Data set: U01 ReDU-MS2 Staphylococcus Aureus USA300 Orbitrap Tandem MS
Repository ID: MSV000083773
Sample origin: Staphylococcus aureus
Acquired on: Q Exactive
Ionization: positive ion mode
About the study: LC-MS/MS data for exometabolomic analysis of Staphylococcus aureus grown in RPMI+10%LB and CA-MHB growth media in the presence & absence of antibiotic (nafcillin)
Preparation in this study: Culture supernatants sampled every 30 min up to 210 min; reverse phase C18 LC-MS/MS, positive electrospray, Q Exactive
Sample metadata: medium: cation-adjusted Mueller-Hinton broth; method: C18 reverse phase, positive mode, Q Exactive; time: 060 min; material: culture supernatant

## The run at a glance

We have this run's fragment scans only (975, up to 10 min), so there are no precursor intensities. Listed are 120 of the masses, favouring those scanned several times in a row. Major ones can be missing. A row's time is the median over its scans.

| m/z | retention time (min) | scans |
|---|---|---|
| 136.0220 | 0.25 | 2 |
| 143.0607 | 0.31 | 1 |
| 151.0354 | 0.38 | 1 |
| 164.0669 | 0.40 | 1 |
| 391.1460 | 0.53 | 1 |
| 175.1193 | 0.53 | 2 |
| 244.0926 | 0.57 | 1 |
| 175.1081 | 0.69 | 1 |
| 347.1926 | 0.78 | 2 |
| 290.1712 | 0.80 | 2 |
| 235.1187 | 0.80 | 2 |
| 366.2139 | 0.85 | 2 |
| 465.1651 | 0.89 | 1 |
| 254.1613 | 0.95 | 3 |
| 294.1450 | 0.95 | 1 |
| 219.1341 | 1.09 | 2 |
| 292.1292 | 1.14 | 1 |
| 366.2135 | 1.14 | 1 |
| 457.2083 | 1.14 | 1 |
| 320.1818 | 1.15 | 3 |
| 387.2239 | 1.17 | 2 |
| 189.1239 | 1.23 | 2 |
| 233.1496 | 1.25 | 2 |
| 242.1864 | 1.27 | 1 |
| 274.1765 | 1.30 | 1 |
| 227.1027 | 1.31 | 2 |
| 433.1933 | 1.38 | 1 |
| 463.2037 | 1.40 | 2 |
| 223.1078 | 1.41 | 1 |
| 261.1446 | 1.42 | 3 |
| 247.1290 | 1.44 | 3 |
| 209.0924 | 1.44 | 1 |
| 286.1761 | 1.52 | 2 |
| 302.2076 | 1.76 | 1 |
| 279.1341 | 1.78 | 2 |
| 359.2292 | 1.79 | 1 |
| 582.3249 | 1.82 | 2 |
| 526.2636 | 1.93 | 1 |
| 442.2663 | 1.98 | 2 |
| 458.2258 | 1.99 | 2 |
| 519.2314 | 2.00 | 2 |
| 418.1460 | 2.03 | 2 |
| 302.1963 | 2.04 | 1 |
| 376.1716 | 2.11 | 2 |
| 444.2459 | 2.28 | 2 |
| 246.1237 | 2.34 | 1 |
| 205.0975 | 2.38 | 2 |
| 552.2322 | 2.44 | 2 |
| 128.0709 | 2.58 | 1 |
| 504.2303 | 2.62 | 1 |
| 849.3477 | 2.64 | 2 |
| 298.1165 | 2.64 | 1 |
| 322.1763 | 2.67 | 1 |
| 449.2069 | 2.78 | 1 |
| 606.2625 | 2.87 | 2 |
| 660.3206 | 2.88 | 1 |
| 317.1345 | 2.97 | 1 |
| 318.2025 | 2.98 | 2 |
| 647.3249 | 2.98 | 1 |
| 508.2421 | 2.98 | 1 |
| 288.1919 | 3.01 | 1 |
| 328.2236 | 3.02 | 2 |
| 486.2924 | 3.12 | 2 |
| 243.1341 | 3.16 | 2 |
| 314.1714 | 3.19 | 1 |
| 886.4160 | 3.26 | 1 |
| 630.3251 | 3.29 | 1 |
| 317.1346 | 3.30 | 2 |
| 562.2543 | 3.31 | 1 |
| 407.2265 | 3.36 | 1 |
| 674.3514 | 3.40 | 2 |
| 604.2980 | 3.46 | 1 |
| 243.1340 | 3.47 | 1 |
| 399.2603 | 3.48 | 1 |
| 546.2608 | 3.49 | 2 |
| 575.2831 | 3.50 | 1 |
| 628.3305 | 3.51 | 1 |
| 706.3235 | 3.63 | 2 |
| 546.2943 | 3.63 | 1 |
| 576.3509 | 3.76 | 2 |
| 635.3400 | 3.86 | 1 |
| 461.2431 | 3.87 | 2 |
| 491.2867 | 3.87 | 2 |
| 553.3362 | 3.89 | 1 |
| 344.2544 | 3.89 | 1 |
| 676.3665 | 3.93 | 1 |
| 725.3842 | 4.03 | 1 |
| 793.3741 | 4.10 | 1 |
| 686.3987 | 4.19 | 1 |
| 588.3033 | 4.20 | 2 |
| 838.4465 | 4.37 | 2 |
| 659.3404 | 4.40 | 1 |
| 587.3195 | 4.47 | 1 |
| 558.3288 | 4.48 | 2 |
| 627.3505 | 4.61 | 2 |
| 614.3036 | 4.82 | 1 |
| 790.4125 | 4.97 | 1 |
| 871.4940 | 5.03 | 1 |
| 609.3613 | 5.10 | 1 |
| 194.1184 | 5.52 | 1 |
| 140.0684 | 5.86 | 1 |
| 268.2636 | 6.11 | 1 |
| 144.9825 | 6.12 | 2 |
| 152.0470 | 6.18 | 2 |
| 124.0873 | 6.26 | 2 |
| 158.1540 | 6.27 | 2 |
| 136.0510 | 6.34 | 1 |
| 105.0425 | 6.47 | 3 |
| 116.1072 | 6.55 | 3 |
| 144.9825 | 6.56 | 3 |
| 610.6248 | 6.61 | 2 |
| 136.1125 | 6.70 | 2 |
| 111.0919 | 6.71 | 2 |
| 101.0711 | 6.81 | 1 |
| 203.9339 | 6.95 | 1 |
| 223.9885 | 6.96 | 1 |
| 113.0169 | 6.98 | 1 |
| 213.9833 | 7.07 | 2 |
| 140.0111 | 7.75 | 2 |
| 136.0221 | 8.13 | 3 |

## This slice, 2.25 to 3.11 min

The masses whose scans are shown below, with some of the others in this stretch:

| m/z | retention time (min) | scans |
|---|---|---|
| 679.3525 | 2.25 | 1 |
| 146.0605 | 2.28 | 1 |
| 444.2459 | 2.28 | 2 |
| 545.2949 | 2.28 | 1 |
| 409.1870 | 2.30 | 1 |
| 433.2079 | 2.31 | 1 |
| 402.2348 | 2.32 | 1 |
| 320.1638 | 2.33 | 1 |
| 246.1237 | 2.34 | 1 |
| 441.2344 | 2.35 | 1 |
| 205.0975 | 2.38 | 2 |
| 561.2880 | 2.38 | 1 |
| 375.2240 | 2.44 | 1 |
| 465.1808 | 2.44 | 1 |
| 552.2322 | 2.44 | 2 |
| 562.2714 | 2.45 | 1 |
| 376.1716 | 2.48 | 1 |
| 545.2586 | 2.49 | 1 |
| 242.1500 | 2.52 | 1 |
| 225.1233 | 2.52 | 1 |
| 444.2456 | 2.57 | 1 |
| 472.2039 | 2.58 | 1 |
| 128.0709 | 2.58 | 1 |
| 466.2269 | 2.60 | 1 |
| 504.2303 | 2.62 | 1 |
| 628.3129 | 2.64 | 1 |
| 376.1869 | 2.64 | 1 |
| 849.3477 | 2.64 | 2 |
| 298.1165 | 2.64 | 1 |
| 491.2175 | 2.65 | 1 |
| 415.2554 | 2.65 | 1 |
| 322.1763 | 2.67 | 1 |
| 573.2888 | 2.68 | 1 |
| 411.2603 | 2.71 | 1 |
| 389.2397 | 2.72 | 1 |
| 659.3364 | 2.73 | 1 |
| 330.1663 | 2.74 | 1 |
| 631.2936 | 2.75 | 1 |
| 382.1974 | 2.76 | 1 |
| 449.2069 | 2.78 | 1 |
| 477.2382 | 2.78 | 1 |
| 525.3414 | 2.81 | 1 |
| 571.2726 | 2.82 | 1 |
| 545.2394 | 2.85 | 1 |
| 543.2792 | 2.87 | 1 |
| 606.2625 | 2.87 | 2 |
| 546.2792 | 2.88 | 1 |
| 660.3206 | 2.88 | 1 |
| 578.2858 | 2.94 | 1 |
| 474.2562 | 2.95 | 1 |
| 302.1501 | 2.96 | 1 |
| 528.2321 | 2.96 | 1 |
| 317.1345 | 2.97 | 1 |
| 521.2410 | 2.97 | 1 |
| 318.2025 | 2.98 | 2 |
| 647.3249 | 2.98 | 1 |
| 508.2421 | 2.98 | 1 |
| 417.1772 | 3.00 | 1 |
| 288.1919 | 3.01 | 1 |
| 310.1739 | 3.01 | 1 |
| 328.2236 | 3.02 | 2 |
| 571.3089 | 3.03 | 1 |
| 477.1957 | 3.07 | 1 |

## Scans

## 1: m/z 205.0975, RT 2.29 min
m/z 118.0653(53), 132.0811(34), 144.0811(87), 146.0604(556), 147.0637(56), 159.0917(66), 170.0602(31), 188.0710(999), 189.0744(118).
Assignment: Tryptophan, C11H12N2O2, [M+H]+, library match (level 2). SMILES NC(Cc1c[nH]c2ccccc12)C(=O)O The isomer O=C(O)CNCc1c[nH]c2ccccc12 fits about as well. (Indoles and derivatives).
Peak formulas, by exact mass:
- 118.0653: C8H8N+ (C3H5NO2 lost)
- 132.0811: C9H10N+ (C2H3NO2 lost)
- 144.0811: C10H10N+ (CH3NO2 lost)
- 146.0604: C9H8NO+ (C2H5NO lost)
- 159.0917: C10H11N2+ (CH2O2 lost)
- 170.0602: C11H8NO+ (H2O + NH3 lost)
- 188.0710: C11H10NO2+ (NH3 lost)

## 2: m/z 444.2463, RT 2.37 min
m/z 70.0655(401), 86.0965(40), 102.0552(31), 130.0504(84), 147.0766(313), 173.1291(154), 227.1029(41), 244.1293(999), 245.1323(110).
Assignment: Likely formula C19H33N5O7 ([M+H]+, ion C19H34N5O7+).
Peak formulas, by exact mass:
- 70.0655: C4H8N+
- 86.0965: C5H12N+
- 130.0504: C5H8NO3+
- 147.0766: C5H11N2O3+
- 173.1291: C8H17N2O2+
- 227.1029: C10H15N2O4+
- 244.1293: C10H18N3O4+

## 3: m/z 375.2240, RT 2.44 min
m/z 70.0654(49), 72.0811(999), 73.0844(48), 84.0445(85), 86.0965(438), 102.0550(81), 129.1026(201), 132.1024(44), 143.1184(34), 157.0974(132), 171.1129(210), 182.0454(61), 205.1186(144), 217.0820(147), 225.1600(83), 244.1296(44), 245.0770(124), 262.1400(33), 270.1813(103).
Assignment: Likely formula C16H30N4O6 ([M+H]+, ion C16H31N4O6+).
Peak formulas, by exact mass:
- 70.0654: C4H8N+
- 72.0811: C4H10N+
- 84.0445: C4H6NO+
- 86.0965: C5H12N+
- 102.0550: C4H8NO2+
- 129.1026: C6H13N2O+
- 132.1024: C6H14NO2+
- 157.0974: C7H13N2O2+
- 171.1129: C8H15N2O2+
- 182.0454: C8H8NO4+
- 205.1186: C8H17N2O4+ (C8H14N2O2 lost)
- 217.0820: C8H13N2O5+ (C8H18N2O lost)
- 225.1600: C12H21N2O2+ (C4H10N2O4 lost)
- 244.1296: C10H18N3O4+ (C6H13NO2 lost)
- 245.0770: C9H13N2O6+ (C7H18N2 lost)
- 270.1813: C13H24N3O3+ (C3H7NO3 lost)

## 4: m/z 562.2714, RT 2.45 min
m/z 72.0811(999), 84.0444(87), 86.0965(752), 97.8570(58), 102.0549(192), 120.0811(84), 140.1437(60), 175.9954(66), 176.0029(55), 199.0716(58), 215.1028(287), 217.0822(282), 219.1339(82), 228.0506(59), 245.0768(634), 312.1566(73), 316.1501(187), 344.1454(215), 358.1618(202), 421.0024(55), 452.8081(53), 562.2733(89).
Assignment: Likely formula C23H39N5O11 ([M+H]+, ion C23H40N5O11+).
Peak formulas, by exact mass:
- 72.0811: C4H10N+
- 84.0444: C4H6NO+
- 86.0965: C5H12N+
- 102.0549: C4H8NO2+
- 120.0811: C8H10N+
- 140.1437: C9H18N+
- 199.0716: C8H11N2O4+
- 215.1028: C9H15N2O4+
- 217.0822: C8H13N2O5+
- 219.1339: C9H19N2O4+
- 228.0506: C9H10NO6+
- 245.0768: C9H13N2O6+
- 312.1566: C14H22N3O5+
- 316.1501: C13H22N3O6+
- 344.1454: C14H22N3O7+
- 358.1618: C15H24N3O7+
- 562.2733: C23H40N5O11+ (precursor)

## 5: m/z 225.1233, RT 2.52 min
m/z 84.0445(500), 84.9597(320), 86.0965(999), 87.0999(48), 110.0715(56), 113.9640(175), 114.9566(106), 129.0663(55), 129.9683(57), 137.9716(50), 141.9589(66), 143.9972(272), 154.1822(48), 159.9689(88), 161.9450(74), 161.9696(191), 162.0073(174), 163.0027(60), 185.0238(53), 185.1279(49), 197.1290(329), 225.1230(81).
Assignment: Ion formula C11H17N2O3+; adduct and structure open.
Peak formulas, by exact mass:
- 84.0445: C4H6NO+ (C7H11NO2 lost)
- 86.0965: C5H12N+ (C6H5NO3 lost)
- 129.0663: C5H9N2O2+ (C6H8O lost)
- 197.1290: C10H17N2O2+ (CO lost)
- 225.1230: C11H17N2O3+ (precursor)
Structure candidates for C11H18N2O4 [M+H-H2O]+, most likely first:
- CC(C)CC1NC(=O)C(CCC(=O)O)NC1=O 0.07
- Pyroglutamylleucine, CC(C)CC(NC(=O)C1CCC(=O)N1)C(=O)O 0.03
- something else 0.90

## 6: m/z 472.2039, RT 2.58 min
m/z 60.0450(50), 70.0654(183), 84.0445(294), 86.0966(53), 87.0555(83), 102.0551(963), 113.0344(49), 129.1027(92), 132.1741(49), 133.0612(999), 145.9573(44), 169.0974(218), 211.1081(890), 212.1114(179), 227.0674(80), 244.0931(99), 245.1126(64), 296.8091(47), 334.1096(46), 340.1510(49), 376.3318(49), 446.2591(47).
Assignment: Likely formula C19H29N5O9 ([M+H]+, ion C19H30N5O9+). Likely class: Carboxylic acids and derivatives.
Peak formulas, by exact mass:
- 60.0450: C2H6NO+
- 70.0654: C4H8N+
- 84.0445: C4H6NO+
- 86.0966: C5H12N+
- 87.0555: C3H7N2O+
- 102.0551: C4H8NO2+
- 113.0344: C4H5N2O2+
- 129.1027: C6H13N2O+
- 133.0612: C4H9N2O3+
- 169.0974: C8H13N2O2+
- 211.1081: C10H15N2O3+
- 227.0674: C9H11N2O5+
- 244.0931: C9H14N3O5+
- 340.1510: C15H22N3O6+ (C4H8N2O3 lost)

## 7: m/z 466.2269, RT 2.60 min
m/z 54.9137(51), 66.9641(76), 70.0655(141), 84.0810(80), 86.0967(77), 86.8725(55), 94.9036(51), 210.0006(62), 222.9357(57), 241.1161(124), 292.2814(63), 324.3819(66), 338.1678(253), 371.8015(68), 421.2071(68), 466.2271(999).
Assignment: Likely formula C19H33N5O7 ([M+Na]+, ion C19H33N5NaO7+). Another ion of the same compound would help confirm this.
Peak formulas, by exact mass:
- 70.0655: C4H8N+
- 84.0810: C5H10N+
- 86.0967: C5H12N+
- 210.0006: C6H5NNaO6+
- 241.1161: C9H18N2NaO4+
- 338.1678: C11H24N5O7+ (C8H9Na lost)
- 421.2071: C18H30N4NaO6+ (CH3NO lost)
- 466.2271: C19H33N5NaO7+ (precursor)

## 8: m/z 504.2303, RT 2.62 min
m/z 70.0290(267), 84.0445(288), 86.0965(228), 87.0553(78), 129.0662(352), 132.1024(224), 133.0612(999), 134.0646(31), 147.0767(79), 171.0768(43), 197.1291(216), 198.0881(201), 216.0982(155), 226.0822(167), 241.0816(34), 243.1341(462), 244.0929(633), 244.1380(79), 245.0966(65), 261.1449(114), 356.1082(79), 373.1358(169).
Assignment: Likely formula C20H33N5O10 ([M+H]+, ion C20H34N5O10+).
Peak formulas, by exact mass:
- 70.0290: C3H4NO+
- 84.0445: C4H6NO+
- 86.0965: C5H12N+
- 87.0553: C3H7N2O+
- 129.0662: C5H9N2O2+
- 132.1024: C6H14NO2+
- 133.0612: C4H9N2O3+
- 147.0767: C5H11N2O3+
- 171.0768: C7H11N2O3+
- 197.1291: C10H17N2O2+
- 198.0881: C8H12N3O3+
- 216.0982: C8H14N3O4+
- 226.0822: C9H12N3O4+
- 243.1341: C11H19N2O4+
- 244.0929: C9H14N3O5+
- 261.1449: C11H21N2O5+
- 373.1358: C14H21N4O8+ (C6H13NO2 lost)

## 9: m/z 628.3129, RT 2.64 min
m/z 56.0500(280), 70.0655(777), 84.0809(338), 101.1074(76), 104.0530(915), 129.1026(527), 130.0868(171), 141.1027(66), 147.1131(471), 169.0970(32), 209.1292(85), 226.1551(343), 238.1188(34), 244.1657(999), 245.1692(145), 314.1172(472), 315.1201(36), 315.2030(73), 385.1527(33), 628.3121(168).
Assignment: Likely formula C27H45N7O8S ([M+H]+, ion C27H46N7O8S+). Likely class: Polypeptides.
Peak formulas, by exact mass:
- 56.0500: C3H6N+
- 70.0655: C4H8N+
- 84.0809: C5H10N+
- 101.1074: C5H13N2+
- 104.0530: C4H10NS+
- 129.1026: C6H13N2O+
- 130.0868: C6H12NO2+
- 141.1027: C7H13N2O+
- 147.1131: C6H15N2O2+
- 209.1292: C11H17N2O2+
- 226.1551: C11H20N3O2+
- 244.1657: C11H22N3O3+
- 315.2030: C14H27N4O4+
- 628.3121: C27H46N7O8S+ (precursor)
Structure candidates for C27H45N7O8S [M+H]+, most likely first:
- CSCCC(NC(=O)C(C)NC(=O)C1CCC(=O)N1)C(=O)NC(C)C(=O)N1CCCC1C(=O)NC(CCCCN)C(=O)O (in silico) 0.14
- something else 0.86

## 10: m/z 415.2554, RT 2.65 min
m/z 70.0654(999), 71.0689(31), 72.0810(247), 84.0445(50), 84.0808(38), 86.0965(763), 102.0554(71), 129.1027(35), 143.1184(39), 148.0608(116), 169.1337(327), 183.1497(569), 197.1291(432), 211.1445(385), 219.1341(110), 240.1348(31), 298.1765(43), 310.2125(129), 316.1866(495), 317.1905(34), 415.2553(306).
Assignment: Likely formula C19H34N4O6 ([M+H]+, ion C19H35N4O6+). Likely class: Polypeptides.
Peak formulas, by exact mass:
- 70.0654: C4H8N+
- 72.0810: C4H10N+
- 84.0445: C4H6NO+
- 86.0965: C5H12N+
- 102.0554: C4H8NO2+
- 148.0608: C5H10NO4+
- 169.1337: C9H17N2O+
- 183.1497: C10H19N2O+
- 197.1291: C10H17N2O2+
- 211.1445: C11H19N2O2+
- 219.1341: C9H19N2O4+ (C10H16N2O2 lost)
- 298.1765: C14H24N3O4+ (C5H11NO2 lost)
- 310.2125: C16H28N3O3+ (C3H7NO3 lost)
- 316.1866: C14H26N3O5+ (C5H9NO lost)
- 415.2553: C19H35N4O6+ (precursor)
Structure candidates for C19H34N4O6 [M+H]+, most likely first:
- CC(C)CC(NC(=O)C1CCCN1C(=O)C(N)C(C)C)C(=O)NC(CO)C(=O)O (in silico) 0.08
- CCC(C)C(NC(=O)C1CCCN1C(=O)C(N)C(C)C)C(=O)NC(CO)C(=O)O (in silico) 0.06
- something else 0.86

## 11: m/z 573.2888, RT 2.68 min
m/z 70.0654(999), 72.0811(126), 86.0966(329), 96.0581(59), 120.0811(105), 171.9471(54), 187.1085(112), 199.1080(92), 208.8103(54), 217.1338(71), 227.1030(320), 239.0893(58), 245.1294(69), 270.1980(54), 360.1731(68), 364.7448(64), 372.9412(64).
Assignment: Likely formula C24H40N6O10 ([M+H]+, ion C24H41N6O10+). Likely class: Polypeptides.
Peak formulas, by exact mass:
- 70.0654: C4H8N+
- 72.0811: C4H10N+
- 86.0966: C5H12N+
- 120.0811: C8H10N+
- 187.1085: C8H15N2O3+
- 199.1080: C9H15N2O3+
- 217.1338: C13H17N2O+
- 227.1030: C10H15N2O4+
- 239.0893: C8H11N6O3+
- 245.1294: C14H17N2O2+
- 360.1731: C10H26N5O9+
Structure candidates for C24H40N6O10 [M+H]+, most likely first:
- CC(C)CC(NC(=O)C(CCC(=O)O)NC(=O)C1CCCN1)C(=O)NC(CC(N)=O)C(=O)NC(C(=O)O)C(C)O (in silico) 0.09
- CCC(C)C(NC(=O)C(CCC(=O)O)NC(=O)C1CCCN1)C(=O)NC(CC(N)=O)C(=O)NC(C(=O)O)C(C)O (in silico) 0.03
- something else 0.88

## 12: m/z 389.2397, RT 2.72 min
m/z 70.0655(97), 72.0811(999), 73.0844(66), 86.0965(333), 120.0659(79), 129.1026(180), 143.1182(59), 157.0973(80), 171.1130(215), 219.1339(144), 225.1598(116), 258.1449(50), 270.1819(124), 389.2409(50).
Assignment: Likely formula C17H32N4O6 ([M+H]+, ion C17H33N4O6+). Likely class: Polypeptides.
Peak formulas, by exact mass:
- 70.0655: C4H8N+
- 72.0811: C4H10N+
- 86.0965: C5H12N+
- 120.0659: C4H10NO3+
- 129.1026: C6H13N2O+
- 143.1182: C7H15N2O+
- 157.0973: C7H13N2O2+
- 171.1130: C8H15N2O2+
- 219.1339: C9H19N2O4+ (C8H14N2O2 lost)
- 225.1598: C12H21N2O2+ (C5H12N2O4 lost)
- 258.1449: C11H20N3O4+ (C6H13NO2 lost)
- 270.1819: C13H24N3O3+ (C4H9NO3 lost)
- 389.2409: C17H33N4O6+ (precursor)
Structure candidates for C17H32N4O6 [M+H]+, most likely first:
- CCC(C)C(N)C(=O)NCC(=O)NC(C(=O)NC(C(=O)O)C(C)O)C(C)C (in silico) 0.12
- something else 0.88

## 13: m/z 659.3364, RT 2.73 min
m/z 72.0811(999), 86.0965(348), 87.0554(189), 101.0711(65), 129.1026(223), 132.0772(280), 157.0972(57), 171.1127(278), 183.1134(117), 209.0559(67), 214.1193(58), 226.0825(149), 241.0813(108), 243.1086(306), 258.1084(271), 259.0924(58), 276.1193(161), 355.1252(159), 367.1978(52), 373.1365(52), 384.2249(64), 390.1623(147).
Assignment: Likely formula C27H46N8O11 ([M+H]+, ion C27H47N8O11+). Likely class: Polypeptides.
Peak formulas, by exact mass:
- 72.0811: C4H10N+
- 86.0965: C5H12N+
- 87.0554: C3H7N2O+
- 101.0711: C4H9N2O+
- 129.1026: C6H13N2O+
- 132.0772: C4H10N3O2+
- 157.0972: C7H13N2O2+
- 171.1127: C8H15N2O2+
- 183.1134: C9H15N2O2+
- 209.0559: C9H9N2O4+
- 214.1193: C9H16N3O3+
- 226.0825: C9H12N3O4+
- 241.0813: C8H11N5O4+•
- 258.1084: C10H16N3O5+
- 259.0924: C10H15N2O6+
- 276.1193: C10H18N3O6+
- 373.1365: C14H21N4O8+
- 384.2249: C17H30N5O5+
- 390.1623: C14H24N5O8+

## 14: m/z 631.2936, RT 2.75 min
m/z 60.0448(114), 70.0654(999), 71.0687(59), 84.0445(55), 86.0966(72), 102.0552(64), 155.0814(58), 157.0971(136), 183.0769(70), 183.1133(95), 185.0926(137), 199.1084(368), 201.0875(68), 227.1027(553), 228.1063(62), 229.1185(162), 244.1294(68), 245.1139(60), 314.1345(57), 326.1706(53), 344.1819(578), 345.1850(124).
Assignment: Likely formula C26H42N6O12 ([M+H]+, ion C26H43N6O12+). Likely class: Polypeptides.
Peak formulas, by exact mass:
- 60.0448: C2H6NO+
- 70.0654: C4H8N+
- 84.0445: C4H6NO+
- 86.0966: C5H12N+
- 102.0552: C4H8NO2+
- 155.0814: C7H11N2O2+
- 157.0971: C7H13N2O2+
- 183.0769: C8H11N2O3+
- 183.1133: C9H15N2O2+
- 185.0926: C8H13N2O3+
- 199.1084: C9H15N2O3+
- 201.0875: C8H13N2O4+
- 227.1027: C10H15N2O4+
- 229.1185: C10H17N2O4+
- 244.1294: C10H18N3O4+
- 245.1139: C10H17N2O5+
- 314.1345: C13H20N3O6+
- 344.1819: C15H26N3O6+

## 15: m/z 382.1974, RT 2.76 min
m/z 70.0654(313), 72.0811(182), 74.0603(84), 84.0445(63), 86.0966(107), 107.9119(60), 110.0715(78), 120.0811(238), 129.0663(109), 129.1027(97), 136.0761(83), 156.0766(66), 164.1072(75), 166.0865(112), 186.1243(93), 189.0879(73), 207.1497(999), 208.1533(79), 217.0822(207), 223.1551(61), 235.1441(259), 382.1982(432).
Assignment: Ion formula probably C18H28N3O6+. This spectrum alone may not be enough to confirm it.
Peak formulas, by exact mass:
- 70.0654: C4H8N+
- 72.0811: C4H10N+
- 74.0603: C3H8NO+
- 84.0445: C4H6NO+
- 86.0966: C5H12N+
- 110.0715: C5H8N3+
- 120.0811: C8H10N+
- 129.0663: C5H9N2O2+
- 129.1027: C6H13N2O+
- 136.0761: C8H10NO+
- 156.0766: C6H10N3O2+
- 164.1072: C10H14NO+
- 166.0865: C9H12NO2+
- 186.1243: C8H16N3O2+ (C10H12O4 lost)
- 189.0879: C7H13N2O4+ (C11H15NO2 lost)
- 207.1497: C12H19N2O+ (C6H9NO5 lost)
- 217.0822: C8H13N2O5+ (C10H15NO lost)
- 223.1551: C10H23O5+ (C8H5N3O lost)
- 235.1441: C13H19N2O2+ (C5H9NO4 lost)
- 382.1982: C18H28N3O6+ (precursor)

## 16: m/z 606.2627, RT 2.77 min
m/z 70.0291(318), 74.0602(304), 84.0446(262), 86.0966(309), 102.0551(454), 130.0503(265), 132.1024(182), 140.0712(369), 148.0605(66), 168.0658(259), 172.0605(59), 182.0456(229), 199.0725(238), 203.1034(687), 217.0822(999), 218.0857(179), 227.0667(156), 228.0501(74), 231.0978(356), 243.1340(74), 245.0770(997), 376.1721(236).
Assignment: Likely formula C24H39N5O13 ([M+H]+, ion C24H40N5O13+).
Peak formulas, by exact mass:
- 70.0291: C3H4NO+
- 74.0602: C3H8NO+
- 84.0446: C4H6NO+
- 86.0966: C5H12N+
- 102.0551: C4H8NO2+
- 130.0503: C5H8NO3+
- 132.1024: C6H14NO2+
- 140.0712: C7H10NO2+
- 148.0605: C5H10NO4+
- 168.0658: C8H10NO3+
- 172.0605: C7H10NO4+
- 199.0725: C8H11N2O4+
- 203.1034: C8H15N2O4+
- 217.0822: C8H13N2O5+
- 227.0667: C9H11N2O5+
- 228.0501: C9H10NO6+
- 231.0978: C9H15N2O5+
- 243.1340: C11H19N2O4+
- 245.0770: C9H13N2O6+
- 376.1721: C15H26N3O8+

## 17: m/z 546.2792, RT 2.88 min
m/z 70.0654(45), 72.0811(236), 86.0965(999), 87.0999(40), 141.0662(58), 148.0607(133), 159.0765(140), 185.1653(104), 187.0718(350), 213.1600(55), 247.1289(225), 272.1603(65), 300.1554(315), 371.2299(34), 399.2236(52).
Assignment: Likely formula C23H39N5O10 ([M+H]+, ion C23H40N5O10+). Likely class: Carboxylic acids and derivatives.
Peak formulas, by exact mass:
- 70.0654: C4H8N+
- 72.0811: C4H10N+
- 86.0965: C5H12N+
- 141.0662: C6H9N2O2+
- 148.0607: C5H10NO4+
- 159.0765: C6H11N2O3+
- 185.1653: C10H21N2O+
- 187.0718: C7H11N2O4+
- 213.1600: C11H21N2O2+
- 247.1289: C10H19N2O5+
- 272.1603: C12H22N3O4+
- 300.1554: C13H22N3O5+
Structure candidates for C23H39N5O10 [M+H]+, most likely first:
- CCC(C)C(NC(=O)C(CCC(=O)O)NC(=O)CN)C(=O)NC(C(=O)NC(CCC(=O)O)C(=O)O)C(C)C (in silico) 0.13
- something else 0.87

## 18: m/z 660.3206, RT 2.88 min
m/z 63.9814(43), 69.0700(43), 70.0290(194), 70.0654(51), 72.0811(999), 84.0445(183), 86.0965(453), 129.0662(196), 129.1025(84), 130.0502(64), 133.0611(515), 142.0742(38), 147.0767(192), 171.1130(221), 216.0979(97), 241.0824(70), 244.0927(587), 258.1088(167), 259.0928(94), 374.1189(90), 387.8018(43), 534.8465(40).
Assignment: Likely formula C27H45N7O12 ([M+H]+, ion C27H46N7O12+).
Peak formulas, by exact mass:
- 69.0700: C5H9+
- 70.0290: C3H4NO+
- 70.0654: C4H8N+
- 72.0811: C4H10N+
- 84.0445: C4H6NO+
- 86.0965: C5H12N+
- 129.0662: C5H9N2O2+
- 129.1025: C6H13N2O+
- 130.0502: C5H8NO3+
- 133.0611: C4H9N2O3+
- 147.0767: C5H11N2O3+
- 171.1130: C8H15N2O2+
- 216.0979: C8H14N3O4+
- 241.0824: C10H13N2O5+
- 244.0927: C9H14N3O5+
- 258.1088: C10H16N3O5+
- 259.0928: C10H15N2O6+

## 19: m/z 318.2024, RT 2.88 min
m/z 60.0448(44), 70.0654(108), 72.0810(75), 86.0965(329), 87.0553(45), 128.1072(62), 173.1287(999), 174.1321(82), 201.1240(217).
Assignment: Likely formula C14H27N3O5 ([M+H]+, ion C14H28N3O5+). Likely class: Carboxylic acids and derivatives.
Peak formulas, by exact mass:
- 60.0448: C2H6NO+
- 70.0654: C4H8N+
- 72.0810: C4H10N+
- 86.0965: C5H12N+
- 87.0553: C3H7N2O+
- 128.1072: C7H14NO+ (C7H14N2O4 lost)
- 173.1287: C8H17N2O2+ (C6H11NO3 lost)
- 201.1240: C9H17N2O3+ (C5H11NO2 lost)
Structure candidates for C14H27N3O5 [M+H]+, most likely first:
- Ser-Ile-Val, CCC(C)C(NC(=O)C(N)CO)C(=O)NC(C(=O)O)C(C)C 0.35
- Ser-Leu-Val, CC(C)CC(NC(=O)C(N)CO)C(=O)NC(C(=O)O)C(C)C 0.11
- something else 0.54

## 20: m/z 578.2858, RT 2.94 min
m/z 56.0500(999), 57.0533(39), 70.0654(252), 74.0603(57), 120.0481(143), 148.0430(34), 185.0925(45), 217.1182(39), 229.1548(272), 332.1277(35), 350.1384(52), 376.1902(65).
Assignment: Likely formula C24H43N5O9S ([M+H]+, ion C24H44N5O9S+). Likely class: Polypeptides.
Peak formulas, by exact mass:
- 56.0500: C3H6N+
- 70.0654: C4H8N+
- 74.0603: C3H8NO+
- 120.0481: C4H10NOS+
- 185.0925: C8H13N2O3+
- 229.1548: C11H21N2O3+
- 350.1384: C13H24N3O6S+
- 376.1902: C16H30N3O5S+
Structure candidates for C24H43N5O9S [M+H]+, most likely first:
- CC(C)CC(NC(=O)C1CCCN1C(=O)C(CCS(C)=O)NC(=O)C(NC(=O)C(N)C(C)O)C(C)O)C(=O)O (in silico) 0.10
- CCC(C)C(NC(=O)C1CCCN1C(=O)C(CCS(C)=O)NC(=O)C(NC(=O)C(N)C(C)O)C(C)O)C(=O)O (in silico) 0.03
- something else 0.87

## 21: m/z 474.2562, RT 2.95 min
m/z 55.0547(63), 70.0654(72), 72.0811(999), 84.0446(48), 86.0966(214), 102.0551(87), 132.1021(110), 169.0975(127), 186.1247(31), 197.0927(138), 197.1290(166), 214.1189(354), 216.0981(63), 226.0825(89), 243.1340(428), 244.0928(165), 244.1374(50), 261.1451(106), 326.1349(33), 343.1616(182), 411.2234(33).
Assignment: Likely formula C20H35N5O8 ([M+H]+, ion C20H36N5O8+).
Peak formulas, by exact mass:
- 55.0547: C4H7+
- 70.0654: C4H8N+
- 72.0811: C4H10N+
- 84.0446: C4H6NO+
- 86.0966: C5H12N+
- 102.0551: C4H8NO2+
- 132.1021: C6H14NO2+
- 169.0975: C8H13N2O2+
- 197.0927: C9H13N2O3+
- 197.1290: C10H17N2O2+
- 214.1189: C9H16N3O3+
- 216.0981: C8H14N3O4+
- 226.0825: C9H12N3O4+
- 243.1340: C11H19N2O4+
- 244.0928: C9H14N3O5+
- 261.1451: C11H21N2O5+
- 343.1616: C14H23N4O6+ (C6H13NO2 lost)
Structure candidates for C20H35N5O8 [M+H]+, most likely first:
- CC(C)CC(NC(=O)C(CCC(=O)O)NC(=O)C(CC(N)=O)NC(=O)C(N)C(C)C)C(=O)O (in silico) 0.10
- CCC(C)C(NC(=O)C(CCC(=O)O)NC(=O)C(CC(N)=O)NC(=O)C(N)C(C)C)C(=O)O (in silico) 0.05
- something else 0.85

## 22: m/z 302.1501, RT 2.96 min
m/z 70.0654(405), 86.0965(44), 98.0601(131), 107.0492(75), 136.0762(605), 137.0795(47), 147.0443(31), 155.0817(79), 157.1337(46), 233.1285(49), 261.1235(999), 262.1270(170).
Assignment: Ion formula probably C16H20N3O3+.
Peak formulas, by exact mass:
- 70.0654: C4H8N+
- 86.0965: C5H12N+
- 98.0601: C5H8NO+
- 107.0492: C7H7O+ (C9H13N3O2 lost)
- 136.0762: C8H10NO+ (C8H10N2O2 lost)
- 155.0817: C7H11N2O2+ (C9H9NO lost)
- 233.1285: C13H17N2O2+ (C3H3NO lost)
- 261.1235: C14H17N2O3+ (C2H3N lost)

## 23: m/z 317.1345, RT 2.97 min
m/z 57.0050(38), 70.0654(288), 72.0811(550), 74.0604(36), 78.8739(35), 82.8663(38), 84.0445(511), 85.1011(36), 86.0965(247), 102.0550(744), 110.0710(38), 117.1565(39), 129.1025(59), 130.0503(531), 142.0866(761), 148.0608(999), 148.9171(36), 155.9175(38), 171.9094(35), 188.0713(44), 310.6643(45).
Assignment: Likely formula C13H20N2O7 ([M+H]+, ion C13H21N2O7+). Likely class: Carboxylic acids and derivatives.
Peak formulas, by exact mass:
- 70.0654: C4H8N+
- 72.0811: C4H10N+
- 84.0445: C4H6NO+
- 86.0965: C5H12N+
- 102.0550: C4H8NO2+
- 129.1025: C6H13N2O+ (C7H8O6 lost)
- 130.0503: C5H8NO3+ (C8H13NO4 lost)
- 142.0866: C7H12NO2+ (C6H9NO5 lost)
- 148.0608: C5H10NO4+ (C8H11NO3 lost)
- 188.0713: C11H10NO2+
Structure candidates for C13H20N2O7 [M+H]+, most likely first:
- CC(=O)C(=O)NC(C(=O)NC(CCC(=O)O)C(=O)O)C(C)C (in silico) 0.12
- something else 0.88

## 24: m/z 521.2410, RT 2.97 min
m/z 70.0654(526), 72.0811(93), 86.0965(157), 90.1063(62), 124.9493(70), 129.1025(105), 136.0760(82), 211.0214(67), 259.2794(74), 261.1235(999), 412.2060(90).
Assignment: Ion formula C28H33N4O6+; adduct and structure open. Likely class: Carboxylic acids and derivatives.
Peak formulas, by exact mass:
- 70.0654: C4H8N+
- 72.0811: C4H10N+
- 86.0965: C5H12N+
- 129.1025: C6H13N2O+
- 136.0760: C8H10NO+
- 261.1235: C14H17N2O3+

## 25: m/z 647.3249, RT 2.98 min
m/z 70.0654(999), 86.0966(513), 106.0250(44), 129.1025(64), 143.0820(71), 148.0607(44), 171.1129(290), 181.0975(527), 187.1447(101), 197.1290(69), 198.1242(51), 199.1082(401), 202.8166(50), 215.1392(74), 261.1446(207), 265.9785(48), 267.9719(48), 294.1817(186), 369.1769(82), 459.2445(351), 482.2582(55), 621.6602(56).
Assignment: Likely formula C27H46N6O12 ([M+H]+, ion C27H47N6O12+). Likely class: Polypeptides.
Peak formulas, by exact mass:
- 70.0654: C4H8N+
- 86.0966: C5H12N+
- 129.1025: C6H13N2O+
- 143.0820: C6H11N2O2+
- 148.0607: C5H10NO4+
- 171.1129: C8H15N2O2+
- 181.0975: C9H13N2O2+
- 187.1447: C9H19N2O2+
- 197.1290: C10H17N2O2+
- 198.1242: C9H16N3O2+
- 199.1082: C9H15N2O3+
- 215.1392: C10H19N2O3+
- 261.1446: C11H21N2O5+
- 265.9785: C6H4NO11+
- 294.1817: C15H24N3O3+

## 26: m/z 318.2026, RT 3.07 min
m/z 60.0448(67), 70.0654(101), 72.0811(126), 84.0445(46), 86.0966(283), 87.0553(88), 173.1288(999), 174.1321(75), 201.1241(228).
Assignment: Likely formula C14H27N3O5 ([M+H]+, ion C14H28N3O5+). Likely class: Carboxylic acids and derivatives.
Peak formulas, by exact mass:
- 60.0448: C2H6NO+
- 70.0654: C4H8N+
- 72.0811: C4H10N+
- 84.0445: C4H6NO+
- 86.0966: C5H12N+
- 87.0553: C3H7N2O+
- 173.1288: C8H17N2O2+ (C6H11NO3 lost)
- 201.1241: C9H17N2O3+ (C5H11NO2 lost)
Structure candidates for C14H27N3O5 [M+H]+, most likely first:
- Ser-Ile-Val, CCC(C)C(NC(=O)C(N)CO)C(=O)NC(C(=O)O)C(C)C 0.35
- Ser-Leu-Val, CC(C)CC(NC(=O)C(N)CO)C(=O)NC(C(=O)O)C(C)C 0.11
- something else 0.54

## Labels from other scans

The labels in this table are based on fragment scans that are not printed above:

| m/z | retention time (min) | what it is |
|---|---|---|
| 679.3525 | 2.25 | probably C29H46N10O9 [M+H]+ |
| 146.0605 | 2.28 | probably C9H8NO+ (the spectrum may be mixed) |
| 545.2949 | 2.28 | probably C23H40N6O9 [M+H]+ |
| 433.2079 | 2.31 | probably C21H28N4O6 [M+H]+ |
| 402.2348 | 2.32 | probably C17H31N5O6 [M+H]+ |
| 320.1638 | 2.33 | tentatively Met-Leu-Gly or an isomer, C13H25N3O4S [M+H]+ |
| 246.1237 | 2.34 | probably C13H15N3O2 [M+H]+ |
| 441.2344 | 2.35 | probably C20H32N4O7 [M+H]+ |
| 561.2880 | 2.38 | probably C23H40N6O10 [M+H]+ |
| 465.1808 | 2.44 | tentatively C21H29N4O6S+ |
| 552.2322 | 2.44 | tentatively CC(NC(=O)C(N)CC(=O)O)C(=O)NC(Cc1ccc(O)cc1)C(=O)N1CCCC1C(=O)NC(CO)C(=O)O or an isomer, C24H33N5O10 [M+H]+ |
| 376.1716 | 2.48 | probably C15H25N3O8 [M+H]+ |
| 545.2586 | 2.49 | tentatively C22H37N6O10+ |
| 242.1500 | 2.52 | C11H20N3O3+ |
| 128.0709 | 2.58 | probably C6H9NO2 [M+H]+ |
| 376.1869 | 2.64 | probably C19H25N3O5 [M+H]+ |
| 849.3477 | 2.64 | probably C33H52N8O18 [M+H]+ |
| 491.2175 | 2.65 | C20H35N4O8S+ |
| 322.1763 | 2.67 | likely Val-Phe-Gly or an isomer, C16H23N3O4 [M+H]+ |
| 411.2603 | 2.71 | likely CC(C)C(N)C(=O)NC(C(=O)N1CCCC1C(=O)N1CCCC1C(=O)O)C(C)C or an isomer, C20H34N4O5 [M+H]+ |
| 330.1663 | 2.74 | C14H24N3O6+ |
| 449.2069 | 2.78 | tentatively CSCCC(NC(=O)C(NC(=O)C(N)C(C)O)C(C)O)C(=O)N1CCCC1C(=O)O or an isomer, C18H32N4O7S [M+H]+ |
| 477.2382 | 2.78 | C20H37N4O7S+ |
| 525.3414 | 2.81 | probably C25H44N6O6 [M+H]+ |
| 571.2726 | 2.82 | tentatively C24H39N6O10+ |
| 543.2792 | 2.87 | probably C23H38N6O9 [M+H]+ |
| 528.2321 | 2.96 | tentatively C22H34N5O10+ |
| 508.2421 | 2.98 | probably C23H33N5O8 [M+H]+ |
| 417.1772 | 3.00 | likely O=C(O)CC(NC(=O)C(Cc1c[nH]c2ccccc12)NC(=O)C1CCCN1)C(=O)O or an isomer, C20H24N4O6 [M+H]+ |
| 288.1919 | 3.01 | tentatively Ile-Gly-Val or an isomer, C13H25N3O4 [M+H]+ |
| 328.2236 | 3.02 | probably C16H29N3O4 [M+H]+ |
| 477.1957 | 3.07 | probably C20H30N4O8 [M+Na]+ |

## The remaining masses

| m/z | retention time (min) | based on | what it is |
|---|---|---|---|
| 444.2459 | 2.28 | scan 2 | probably C19H33N5O7 [M+H]+ |
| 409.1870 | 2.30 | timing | probably [2M+H]+ of the molecule that gives 205.0975 (putatively Tryptophan or an isomer) |
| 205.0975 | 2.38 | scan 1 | putatively Tryptophan or an isomer, C11H12N2O2 [M+H]+ |
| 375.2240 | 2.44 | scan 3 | probably C16H30N4O6 [M+H]+ |
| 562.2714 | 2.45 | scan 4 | probably C23H39N5O11 [M+H]+ |
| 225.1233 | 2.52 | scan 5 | C11H17N2O3+ |
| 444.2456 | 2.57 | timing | probably [M+H]+ of the molecule that gives 466.2269 (C19H33N5O7) |
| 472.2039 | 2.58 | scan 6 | probably C19H29N5O9 [M+H]+ |
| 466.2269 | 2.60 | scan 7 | probably C19H33N5O7 [M+Na]+ |
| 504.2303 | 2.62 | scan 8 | probably C20H33N5O10 [M+H]+ |
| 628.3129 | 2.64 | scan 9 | probably C27H45N7O8S [M+H]+ |
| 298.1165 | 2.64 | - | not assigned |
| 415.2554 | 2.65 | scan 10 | probably C19H34N4O6 [M+H]+ |
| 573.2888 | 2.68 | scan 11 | probably C24H40N6O10 [M+H]+ |
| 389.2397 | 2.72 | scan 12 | probably C17H32N4O6 [M+H]+ |
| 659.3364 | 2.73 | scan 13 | probably C27H46N8O11 [M+H]+ |
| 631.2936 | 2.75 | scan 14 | probably C26H42N6O12 [M+H]+ |
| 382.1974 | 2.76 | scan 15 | tentatively C18H28N3O6+ |
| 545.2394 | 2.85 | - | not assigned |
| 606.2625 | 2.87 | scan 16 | probably C24H39N5O13 [M+H]+ |
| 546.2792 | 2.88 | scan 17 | probably C23H39N5O10 [M+H]+ |
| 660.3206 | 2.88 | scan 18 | probably C27H45N7O12 [M+H]+ |
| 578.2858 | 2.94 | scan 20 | probably C24H43N5O9S [M+H]+ |
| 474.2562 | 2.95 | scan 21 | probably C20H35N5O8 [M+H]+ |
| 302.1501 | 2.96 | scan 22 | tentatively C16H20N3O3+ |
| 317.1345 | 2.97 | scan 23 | probably C13H20N2O7 [M+H]+ |
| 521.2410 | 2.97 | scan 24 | C28H33N4O6+ |
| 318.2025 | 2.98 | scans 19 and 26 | probably C14H27N3O5 [M+H]+ |
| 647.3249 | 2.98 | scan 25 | probably C27H46N6O12 [M+H]+ |
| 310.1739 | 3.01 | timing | probably [M+Na]+ of the molecule that gives 288.1919 (tentatively Ile-Gly-Val or an isomer) |
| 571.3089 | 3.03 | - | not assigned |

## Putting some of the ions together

- At 2.38 min, 2 masses probably come from one molecule, putatively Tryptophan or an isomer (C11H12N2O2): 205.0975 [M+H]+ and 409.1870 [2M+H]+.
- At 2.60 min, 2 masses probably come from one molecule, C19H33N5O7: 466.2269 [M+Na]+ and 444.2456 [M+H]+.
- At 3.01 min, 2 masses probably come from one molecule, tentatively Ile-Gly-Val or an isomer (C13H25N3O4): 288.1919 [M+H]+ and 310.1739 [M+Na]+.